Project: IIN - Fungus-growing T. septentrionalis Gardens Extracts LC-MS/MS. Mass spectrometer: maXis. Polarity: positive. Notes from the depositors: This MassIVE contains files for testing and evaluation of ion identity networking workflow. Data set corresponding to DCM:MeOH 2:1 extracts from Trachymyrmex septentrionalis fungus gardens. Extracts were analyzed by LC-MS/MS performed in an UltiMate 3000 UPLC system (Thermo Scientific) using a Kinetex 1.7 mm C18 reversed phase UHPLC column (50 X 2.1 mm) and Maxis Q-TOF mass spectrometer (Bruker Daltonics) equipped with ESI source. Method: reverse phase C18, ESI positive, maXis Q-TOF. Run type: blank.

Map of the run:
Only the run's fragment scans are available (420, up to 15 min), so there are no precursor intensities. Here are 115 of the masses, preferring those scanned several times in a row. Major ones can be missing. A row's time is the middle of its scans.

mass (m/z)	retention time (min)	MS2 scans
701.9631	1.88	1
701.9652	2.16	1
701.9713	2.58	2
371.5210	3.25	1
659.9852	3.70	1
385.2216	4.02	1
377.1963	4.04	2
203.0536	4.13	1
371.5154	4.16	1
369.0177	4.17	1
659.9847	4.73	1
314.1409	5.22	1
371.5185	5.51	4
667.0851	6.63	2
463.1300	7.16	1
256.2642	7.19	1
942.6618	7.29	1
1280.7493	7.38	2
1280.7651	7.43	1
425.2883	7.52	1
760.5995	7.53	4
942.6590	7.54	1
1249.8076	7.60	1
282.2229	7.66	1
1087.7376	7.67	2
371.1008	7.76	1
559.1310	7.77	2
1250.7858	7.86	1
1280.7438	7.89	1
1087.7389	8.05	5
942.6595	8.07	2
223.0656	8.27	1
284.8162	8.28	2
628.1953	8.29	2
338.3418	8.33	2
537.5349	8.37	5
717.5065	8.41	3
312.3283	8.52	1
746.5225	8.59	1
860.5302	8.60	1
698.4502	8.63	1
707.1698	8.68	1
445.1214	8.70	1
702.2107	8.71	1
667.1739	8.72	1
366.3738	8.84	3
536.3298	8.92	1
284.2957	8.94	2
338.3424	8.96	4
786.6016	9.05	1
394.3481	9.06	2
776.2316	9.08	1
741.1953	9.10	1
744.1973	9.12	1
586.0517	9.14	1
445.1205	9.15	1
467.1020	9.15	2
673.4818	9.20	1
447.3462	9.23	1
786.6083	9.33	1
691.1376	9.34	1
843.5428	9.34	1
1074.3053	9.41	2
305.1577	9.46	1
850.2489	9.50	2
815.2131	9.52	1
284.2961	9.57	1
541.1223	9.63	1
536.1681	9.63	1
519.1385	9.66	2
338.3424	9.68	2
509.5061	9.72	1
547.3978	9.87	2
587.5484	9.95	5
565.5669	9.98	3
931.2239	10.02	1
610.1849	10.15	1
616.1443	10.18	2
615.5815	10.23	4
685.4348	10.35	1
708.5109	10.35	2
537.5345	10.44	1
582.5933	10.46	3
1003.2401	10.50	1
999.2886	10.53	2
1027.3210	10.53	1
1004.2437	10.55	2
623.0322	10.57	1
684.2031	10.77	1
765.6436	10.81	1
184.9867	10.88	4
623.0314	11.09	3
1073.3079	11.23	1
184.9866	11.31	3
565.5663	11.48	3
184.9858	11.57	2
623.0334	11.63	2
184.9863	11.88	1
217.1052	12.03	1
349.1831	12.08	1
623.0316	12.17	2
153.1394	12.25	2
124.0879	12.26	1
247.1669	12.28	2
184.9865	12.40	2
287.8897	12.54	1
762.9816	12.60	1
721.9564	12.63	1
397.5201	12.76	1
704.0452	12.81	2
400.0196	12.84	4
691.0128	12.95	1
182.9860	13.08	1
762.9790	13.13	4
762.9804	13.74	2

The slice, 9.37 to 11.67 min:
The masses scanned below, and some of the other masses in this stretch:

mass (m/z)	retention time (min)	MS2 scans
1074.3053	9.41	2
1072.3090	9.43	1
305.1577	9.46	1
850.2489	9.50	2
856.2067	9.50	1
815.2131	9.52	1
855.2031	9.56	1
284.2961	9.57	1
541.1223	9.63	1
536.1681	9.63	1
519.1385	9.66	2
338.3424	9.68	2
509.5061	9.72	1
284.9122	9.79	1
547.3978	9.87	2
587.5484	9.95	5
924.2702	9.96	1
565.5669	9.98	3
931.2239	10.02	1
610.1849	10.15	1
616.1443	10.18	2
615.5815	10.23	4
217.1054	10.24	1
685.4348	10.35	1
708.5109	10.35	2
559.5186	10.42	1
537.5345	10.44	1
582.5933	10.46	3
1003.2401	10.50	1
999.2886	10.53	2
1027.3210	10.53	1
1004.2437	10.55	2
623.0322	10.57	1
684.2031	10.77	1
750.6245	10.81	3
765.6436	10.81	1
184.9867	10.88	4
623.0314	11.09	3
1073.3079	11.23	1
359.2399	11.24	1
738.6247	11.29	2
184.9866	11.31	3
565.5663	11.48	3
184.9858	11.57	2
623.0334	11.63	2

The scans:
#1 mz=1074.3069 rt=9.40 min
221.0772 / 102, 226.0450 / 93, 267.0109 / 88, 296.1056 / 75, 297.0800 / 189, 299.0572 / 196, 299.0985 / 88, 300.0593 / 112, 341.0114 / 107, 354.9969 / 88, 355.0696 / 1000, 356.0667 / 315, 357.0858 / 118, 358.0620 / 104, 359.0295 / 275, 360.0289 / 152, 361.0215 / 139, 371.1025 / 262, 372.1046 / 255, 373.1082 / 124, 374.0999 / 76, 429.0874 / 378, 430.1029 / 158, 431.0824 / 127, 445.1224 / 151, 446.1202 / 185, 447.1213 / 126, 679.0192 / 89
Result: Likely siloxane background ion. A better scan would help confirm this. Estimated probability 0.93.

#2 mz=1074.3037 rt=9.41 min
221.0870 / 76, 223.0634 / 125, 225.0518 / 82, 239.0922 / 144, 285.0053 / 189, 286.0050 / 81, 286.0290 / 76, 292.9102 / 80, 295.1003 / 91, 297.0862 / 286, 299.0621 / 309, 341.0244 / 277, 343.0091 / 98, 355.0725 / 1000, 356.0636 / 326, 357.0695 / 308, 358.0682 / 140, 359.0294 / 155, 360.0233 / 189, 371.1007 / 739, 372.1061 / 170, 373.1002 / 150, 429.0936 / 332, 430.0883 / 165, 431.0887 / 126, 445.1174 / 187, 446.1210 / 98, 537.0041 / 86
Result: Likely siloxane background ion. Estimated probability 0.95.

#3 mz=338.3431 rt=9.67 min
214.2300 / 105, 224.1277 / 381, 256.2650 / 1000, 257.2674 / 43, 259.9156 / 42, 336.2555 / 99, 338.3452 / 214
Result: Ion C22H44NO+, likely [M+H]+ of C22H43NO; structure open. Estimated probability 0.90.
Peaks:
338.3452 = precursor
256.2650 = C16H34NO+ loss of C6H10
Chance of each structure for C22H43NO [M+H]+:
N-cyclohexylhexadecanamide, CCCCCCCCCCCCCCCC(=O)NC1CCCCC1 0.34
something else 0.66

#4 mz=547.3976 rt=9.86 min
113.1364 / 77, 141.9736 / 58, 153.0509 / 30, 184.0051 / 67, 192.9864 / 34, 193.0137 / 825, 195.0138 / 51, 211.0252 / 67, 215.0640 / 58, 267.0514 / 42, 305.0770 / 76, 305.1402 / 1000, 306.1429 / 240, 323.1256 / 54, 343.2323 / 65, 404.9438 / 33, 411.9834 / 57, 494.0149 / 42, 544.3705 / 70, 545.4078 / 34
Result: [M+H]+ of C33H54O6; a weak lead is Tris(2-ethylhexyl)trimellitate, CCCCC(CC)COC(=O)c1ccc(C(=O)OCC(CC)CCCC)c(C(=O)OCC(CC)CCCC)c1 or something close to it. Estimated probability 0.53. Class: Benzene and substituted derivatives. A better scan would help confirm this.
Peaks:
305.1402 = C17H21O5+
211.0252 = C9H7O6+
193.0137 = C9H5O5+

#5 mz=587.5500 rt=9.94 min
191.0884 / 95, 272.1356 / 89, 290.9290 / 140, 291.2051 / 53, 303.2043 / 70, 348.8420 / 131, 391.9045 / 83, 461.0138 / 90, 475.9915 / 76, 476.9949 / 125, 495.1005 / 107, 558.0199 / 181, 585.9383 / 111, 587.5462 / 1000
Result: Ion formula probably C36H72N2NaO2+. Another ion of the same compound would help confirm this.

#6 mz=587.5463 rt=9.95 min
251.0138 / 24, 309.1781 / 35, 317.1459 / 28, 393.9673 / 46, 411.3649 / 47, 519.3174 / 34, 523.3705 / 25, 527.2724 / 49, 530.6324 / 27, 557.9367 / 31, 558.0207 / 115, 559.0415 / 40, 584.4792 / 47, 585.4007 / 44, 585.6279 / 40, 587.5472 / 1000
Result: Ion formula probably C36H72N2NaO2+. Another ion of the same compound would help confirm this.

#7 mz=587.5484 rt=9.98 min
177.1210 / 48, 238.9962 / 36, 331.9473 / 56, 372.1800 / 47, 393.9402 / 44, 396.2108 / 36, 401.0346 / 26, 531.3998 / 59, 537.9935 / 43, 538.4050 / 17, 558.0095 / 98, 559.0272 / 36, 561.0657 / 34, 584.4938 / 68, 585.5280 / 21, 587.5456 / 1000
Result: Ion formula probably C36H72N2NaO2+. Another ion of the same compound would help confirm this.

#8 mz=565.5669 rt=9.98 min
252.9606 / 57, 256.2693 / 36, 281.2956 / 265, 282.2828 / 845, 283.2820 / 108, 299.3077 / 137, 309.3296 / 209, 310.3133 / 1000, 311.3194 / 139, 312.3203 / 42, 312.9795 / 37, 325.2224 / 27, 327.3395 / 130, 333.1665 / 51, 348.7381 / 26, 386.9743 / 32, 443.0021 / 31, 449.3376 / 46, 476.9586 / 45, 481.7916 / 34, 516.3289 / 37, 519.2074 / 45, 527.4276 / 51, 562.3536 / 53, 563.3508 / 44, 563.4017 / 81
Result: Ion formula probably C36H73N2O2+. A better scan would help confirm this.

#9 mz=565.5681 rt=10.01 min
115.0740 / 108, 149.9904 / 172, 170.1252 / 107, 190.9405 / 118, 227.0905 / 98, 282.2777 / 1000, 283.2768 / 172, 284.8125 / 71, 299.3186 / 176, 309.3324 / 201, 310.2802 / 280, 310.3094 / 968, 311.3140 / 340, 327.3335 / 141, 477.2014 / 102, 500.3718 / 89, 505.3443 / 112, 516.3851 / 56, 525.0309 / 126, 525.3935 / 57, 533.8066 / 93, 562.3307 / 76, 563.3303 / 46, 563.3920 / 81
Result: Ion formula probably C36H73N2O2+. A better scan would help confirm this. Estimated probability 0.76.
Peaks:
310.3094 = C20H40NO+
282.2777 = C18H36NO+
115.0740 = C6H11O2+
Chance of each structure for C36H72N2O2 [M+H]+:
N-[2-(hexadecanoylamino)ethyl]octadecanamide, CCCCCCCCCCCCCCCCCC(=O)NCCNC(=O)CCCCCCCCCCCCCCC 0.15
N-[4-(hexadecanoylamino)butyl]hexadecanamide, CCCCCCCCCCCCCCCC(=O)NCCCCNC(=O)CCCCCCCCCCCCCCC 0.03
something else 0.82

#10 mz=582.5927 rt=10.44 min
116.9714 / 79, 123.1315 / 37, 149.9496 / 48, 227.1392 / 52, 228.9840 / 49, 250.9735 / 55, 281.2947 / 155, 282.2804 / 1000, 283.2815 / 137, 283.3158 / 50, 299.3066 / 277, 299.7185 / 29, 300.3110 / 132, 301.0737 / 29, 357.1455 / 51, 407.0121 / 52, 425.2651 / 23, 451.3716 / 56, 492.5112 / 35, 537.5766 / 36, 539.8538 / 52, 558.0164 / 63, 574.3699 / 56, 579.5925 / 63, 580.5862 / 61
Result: [M+NH4]+ of C36H72N2O2; a weak lead is N-[2-(hexadecanoylamino)ethyl]octadecanamide, CCCCCCCCCCCCCCCCCC(=O)NCCNC(=O)CCCCCCCCCCCCCCC or something close to it. A better scan would help confirm this. Estimated probability 0.59.
Peaks:
299.3066 = C18H39N2O+
282.2804 = C18H36NO+
281.2947 = C18H37N2+

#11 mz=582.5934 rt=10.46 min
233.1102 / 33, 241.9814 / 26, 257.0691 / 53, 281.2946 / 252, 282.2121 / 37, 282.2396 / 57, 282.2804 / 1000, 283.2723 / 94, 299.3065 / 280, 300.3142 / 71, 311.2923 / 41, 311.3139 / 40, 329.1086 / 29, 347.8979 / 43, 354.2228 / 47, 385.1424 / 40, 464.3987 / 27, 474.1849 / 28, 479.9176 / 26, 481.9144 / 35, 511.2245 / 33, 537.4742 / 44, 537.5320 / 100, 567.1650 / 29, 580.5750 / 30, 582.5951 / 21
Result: [M+NH4]+ of C36H72N2O2; a weak lead is N-[2-(hexadecanoylamino)ethyl]octadecanamide, CCCCCCCCCCCCCCCCCC(=O)NCCNC(=O)CCCCCCCCCCCCCCC or something close to it. Estimated probability 0.61.
Peaks:
582.5951 = precursor
537.5320 = C34H69N2O2+ loss of C2H7N
311.2923 = C20H39O2+
299.3065 = C18H39N2O+
283.2723 = C17H35N2O+
282.2804 = C18H36NO+
281.2946 = C18H37N2+

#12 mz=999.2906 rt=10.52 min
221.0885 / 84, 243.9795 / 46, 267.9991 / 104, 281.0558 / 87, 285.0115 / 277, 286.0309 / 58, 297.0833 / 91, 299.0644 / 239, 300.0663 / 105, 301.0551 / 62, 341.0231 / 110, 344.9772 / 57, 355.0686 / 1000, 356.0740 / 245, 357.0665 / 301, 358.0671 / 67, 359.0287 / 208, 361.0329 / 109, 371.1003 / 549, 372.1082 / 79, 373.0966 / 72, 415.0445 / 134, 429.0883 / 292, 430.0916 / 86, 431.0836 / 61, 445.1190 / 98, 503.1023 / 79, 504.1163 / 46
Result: Likely siloxane background ion. Estimated probability 0.95.

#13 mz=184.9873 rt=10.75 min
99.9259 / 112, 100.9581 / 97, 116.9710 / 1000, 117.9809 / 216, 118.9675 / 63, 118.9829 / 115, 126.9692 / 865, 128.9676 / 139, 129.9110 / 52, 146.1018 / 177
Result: Likely inorganic or metal-containing ion. Estimated probability 0.80.

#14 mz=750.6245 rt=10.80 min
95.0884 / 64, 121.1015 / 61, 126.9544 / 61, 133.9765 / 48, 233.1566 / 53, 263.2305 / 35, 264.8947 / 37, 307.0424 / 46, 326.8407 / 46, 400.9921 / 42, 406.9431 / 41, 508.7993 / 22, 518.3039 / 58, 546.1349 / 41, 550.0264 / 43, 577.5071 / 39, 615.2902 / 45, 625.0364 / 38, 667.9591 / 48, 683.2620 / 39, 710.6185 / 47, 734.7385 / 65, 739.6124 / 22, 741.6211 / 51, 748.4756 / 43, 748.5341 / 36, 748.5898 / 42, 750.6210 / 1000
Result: Ion formula probably C45H84NO7+.

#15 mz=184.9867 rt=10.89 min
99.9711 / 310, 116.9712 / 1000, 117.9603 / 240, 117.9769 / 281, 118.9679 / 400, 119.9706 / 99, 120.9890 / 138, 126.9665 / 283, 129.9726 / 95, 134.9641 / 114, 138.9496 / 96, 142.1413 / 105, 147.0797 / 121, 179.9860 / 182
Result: Likely inorganic or metal-containing ion. Estimated probability 0.80.

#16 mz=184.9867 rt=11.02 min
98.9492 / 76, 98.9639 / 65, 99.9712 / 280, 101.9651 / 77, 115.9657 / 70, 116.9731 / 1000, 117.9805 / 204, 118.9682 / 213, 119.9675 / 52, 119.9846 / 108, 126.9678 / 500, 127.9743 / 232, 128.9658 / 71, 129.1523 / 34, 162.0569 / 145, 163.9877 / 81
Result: Likely inorganic or metal-containing ion. Estimated probability 0.80.

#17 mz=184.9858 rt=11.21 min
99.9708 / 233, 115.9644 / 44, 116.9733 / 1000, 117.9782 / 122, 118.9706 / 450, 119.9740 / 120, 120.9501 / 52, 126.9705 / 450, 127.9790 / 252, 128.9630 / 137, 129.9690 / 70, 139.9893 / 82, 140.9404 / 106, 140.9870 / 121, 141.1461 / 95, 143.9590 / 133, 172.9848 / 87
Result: Likely inorganic or metal-containing ion. Estimated probability 0.80.

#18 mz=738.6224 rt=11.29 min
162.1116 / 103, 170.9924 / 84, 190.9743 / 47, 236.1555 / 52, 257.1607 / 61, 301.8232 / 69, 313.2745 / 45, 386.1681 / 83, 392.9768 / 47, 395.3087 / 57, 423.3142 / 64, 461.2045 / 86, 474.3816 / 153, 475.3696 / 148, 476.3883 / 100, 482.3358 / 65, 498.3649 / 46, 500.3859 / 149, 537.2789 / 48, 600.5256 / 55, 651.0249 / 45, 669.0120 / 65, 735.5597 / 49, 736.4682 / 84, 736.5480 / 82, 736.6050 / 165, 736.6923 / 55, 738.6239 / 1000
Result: Ion formula probably C44H84NO7+.

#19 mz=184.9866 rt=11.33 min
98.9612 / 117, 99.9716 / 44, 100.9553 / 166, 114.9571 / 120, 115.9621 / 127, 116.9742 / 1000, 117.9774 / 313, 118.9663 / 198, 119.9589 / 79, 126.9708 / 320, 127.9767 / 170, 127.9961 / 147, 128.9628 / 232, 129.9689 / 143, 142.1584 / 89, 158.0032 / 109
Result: Likely inorganic or metal-containing ion. Estimated probability 0.80.

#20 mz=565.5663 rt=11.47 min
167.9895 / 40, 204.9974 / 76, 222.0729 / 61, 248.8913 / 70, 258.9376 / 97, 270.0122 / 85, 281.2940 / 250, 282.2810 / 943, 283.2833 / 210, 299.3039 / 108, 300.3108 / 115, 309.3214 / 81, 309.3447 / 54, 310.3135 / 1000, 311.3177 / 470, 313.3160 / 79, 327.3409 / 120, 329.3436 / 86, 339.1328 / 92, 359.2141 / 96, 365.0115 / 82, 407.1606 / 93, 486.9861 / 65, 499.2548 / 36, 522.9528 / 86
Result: The ion is C36H73N2O2+. A better scan would help confirm this. Estimated probability 0.98.
Peaks:
329.3436 = C21H45O2+
299.3039 = C18H39N2O+
282.2810 = C18H36NO+
281.2940 = C18H37N2+

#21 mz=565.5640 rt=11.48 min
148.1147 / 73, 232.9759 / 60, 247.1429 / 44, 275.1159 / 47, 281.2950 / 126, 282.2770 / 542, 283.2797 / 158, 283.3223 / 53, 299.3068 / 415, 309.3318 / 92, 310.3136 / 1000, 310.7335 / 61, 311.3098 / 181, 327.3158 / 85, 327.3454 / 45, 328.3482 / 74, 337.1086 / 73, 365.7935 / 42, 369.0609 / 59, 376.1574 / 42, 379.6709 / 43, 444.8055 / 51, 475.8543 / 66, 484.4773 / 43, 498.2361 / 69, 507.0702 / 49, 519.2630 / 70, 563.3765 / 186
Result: Ion formula probably C36H73N2O2+. Much of the strong signal is not assigned to this ion.

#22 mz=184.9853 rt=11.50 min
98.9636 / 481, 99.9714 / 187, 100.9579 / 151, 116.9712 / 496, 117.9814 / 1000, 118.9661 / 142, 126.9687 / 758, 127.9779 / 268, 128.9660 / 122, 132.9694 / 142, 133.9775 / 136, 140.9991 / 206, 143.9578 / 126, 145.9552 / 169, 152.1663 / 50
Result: Likely inorganic or metal-containing ion. Estimated probability 0.80.

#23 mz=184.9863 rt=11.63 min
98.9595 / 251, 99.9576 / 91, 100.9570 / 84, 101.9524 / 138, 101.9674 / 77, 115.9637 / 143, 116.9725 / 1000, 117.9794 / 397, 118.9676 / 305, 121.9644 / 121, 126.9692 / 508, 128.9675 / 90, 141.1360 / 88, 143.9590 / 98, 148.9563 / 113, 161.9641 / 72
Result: Likely inorganic or metal-containing ion. Estimated probability 0.80.

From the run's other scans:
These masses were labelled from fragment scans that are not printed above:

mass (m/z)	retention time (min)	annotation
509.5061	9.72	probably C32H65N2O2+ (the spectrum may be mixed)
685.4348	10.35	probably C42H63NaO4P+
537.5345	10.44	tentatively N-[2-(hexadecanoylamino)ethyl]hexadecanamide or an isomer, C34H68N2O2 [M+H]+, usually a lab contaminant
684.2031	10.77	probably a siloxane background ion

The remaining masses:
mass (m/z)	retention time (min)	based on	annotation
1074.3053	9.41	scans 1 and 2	probably a siloxane background ion
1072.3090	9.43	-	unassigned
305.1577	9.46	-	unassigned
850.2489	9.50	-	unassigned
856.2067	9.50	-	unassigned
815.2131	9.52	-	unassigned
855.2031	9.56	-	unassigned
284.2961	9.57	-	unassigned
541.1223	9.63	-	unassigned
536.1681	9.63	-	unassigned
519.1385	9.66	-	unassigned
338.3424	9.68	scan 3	probably C22H43NO [M+H]+
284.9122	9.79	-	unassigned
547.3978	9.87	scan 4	tentatively Tris(2-ethylhexyl)trimellitate or an isomer, C33H54O6 [M+H]+, usually a lab contaminant
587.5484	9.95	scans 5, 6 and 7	tentatively C36H72N2NaO2+
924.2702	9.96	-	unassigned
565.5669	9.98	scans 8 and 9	tentatively C36H73N2O2+
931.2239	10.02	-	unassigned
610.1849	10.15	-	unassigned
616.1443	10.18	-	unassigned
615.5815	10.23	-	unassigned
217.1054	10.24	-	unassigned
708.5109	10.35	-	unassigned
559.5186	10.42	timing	probably [M+Na]+ of the molecule that gives 537.5345 (tentatively N-[2-(hexadecanoylamino)ethyl]hexadecanamide or an isomer), usually a lab contaminant
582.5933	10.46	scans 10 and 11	tentatively N-[2-(hexadecanoylamino)ethyl]octadecanamide or an isomer, C36H72N2O2 [M+NH4]+, usually a lab contaminant
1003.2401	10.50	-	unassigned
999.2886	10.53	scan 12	probably a siloxane background ion
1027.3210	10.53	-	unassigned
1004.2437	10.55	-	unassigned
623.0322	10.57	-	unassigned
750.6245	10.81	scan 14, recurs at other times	tentatively C45H84NO7+ (perhaps background, or a peak's tail)
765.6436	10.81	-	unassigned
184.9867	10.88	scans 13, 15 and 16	probably an inorganic or metal-containing ion
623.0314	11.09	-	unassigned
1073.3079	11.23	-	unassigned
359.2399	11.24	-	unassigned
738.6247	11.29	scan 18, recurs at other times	tentatively C44H84NO7+ (perhaps background, or a peak's tail)
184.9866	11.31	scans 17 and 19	probably an inorganic or metal-containing ion
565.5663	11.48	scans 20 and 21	probably C36H73N2O2+
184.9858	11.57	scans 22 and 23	probably an inorganic or metal-containing ion
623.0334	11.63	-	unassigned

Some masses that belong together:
- At 10.44 min, 2 masses probably come from one molecule, tentatively N-[2-(hexadecanoylamino)ethyl]hexadecanamide or an isomer (C34H68N2O2), usually a lab contaminant: 537.5345 [M+H]+ and 559.5186 [M+Na]+.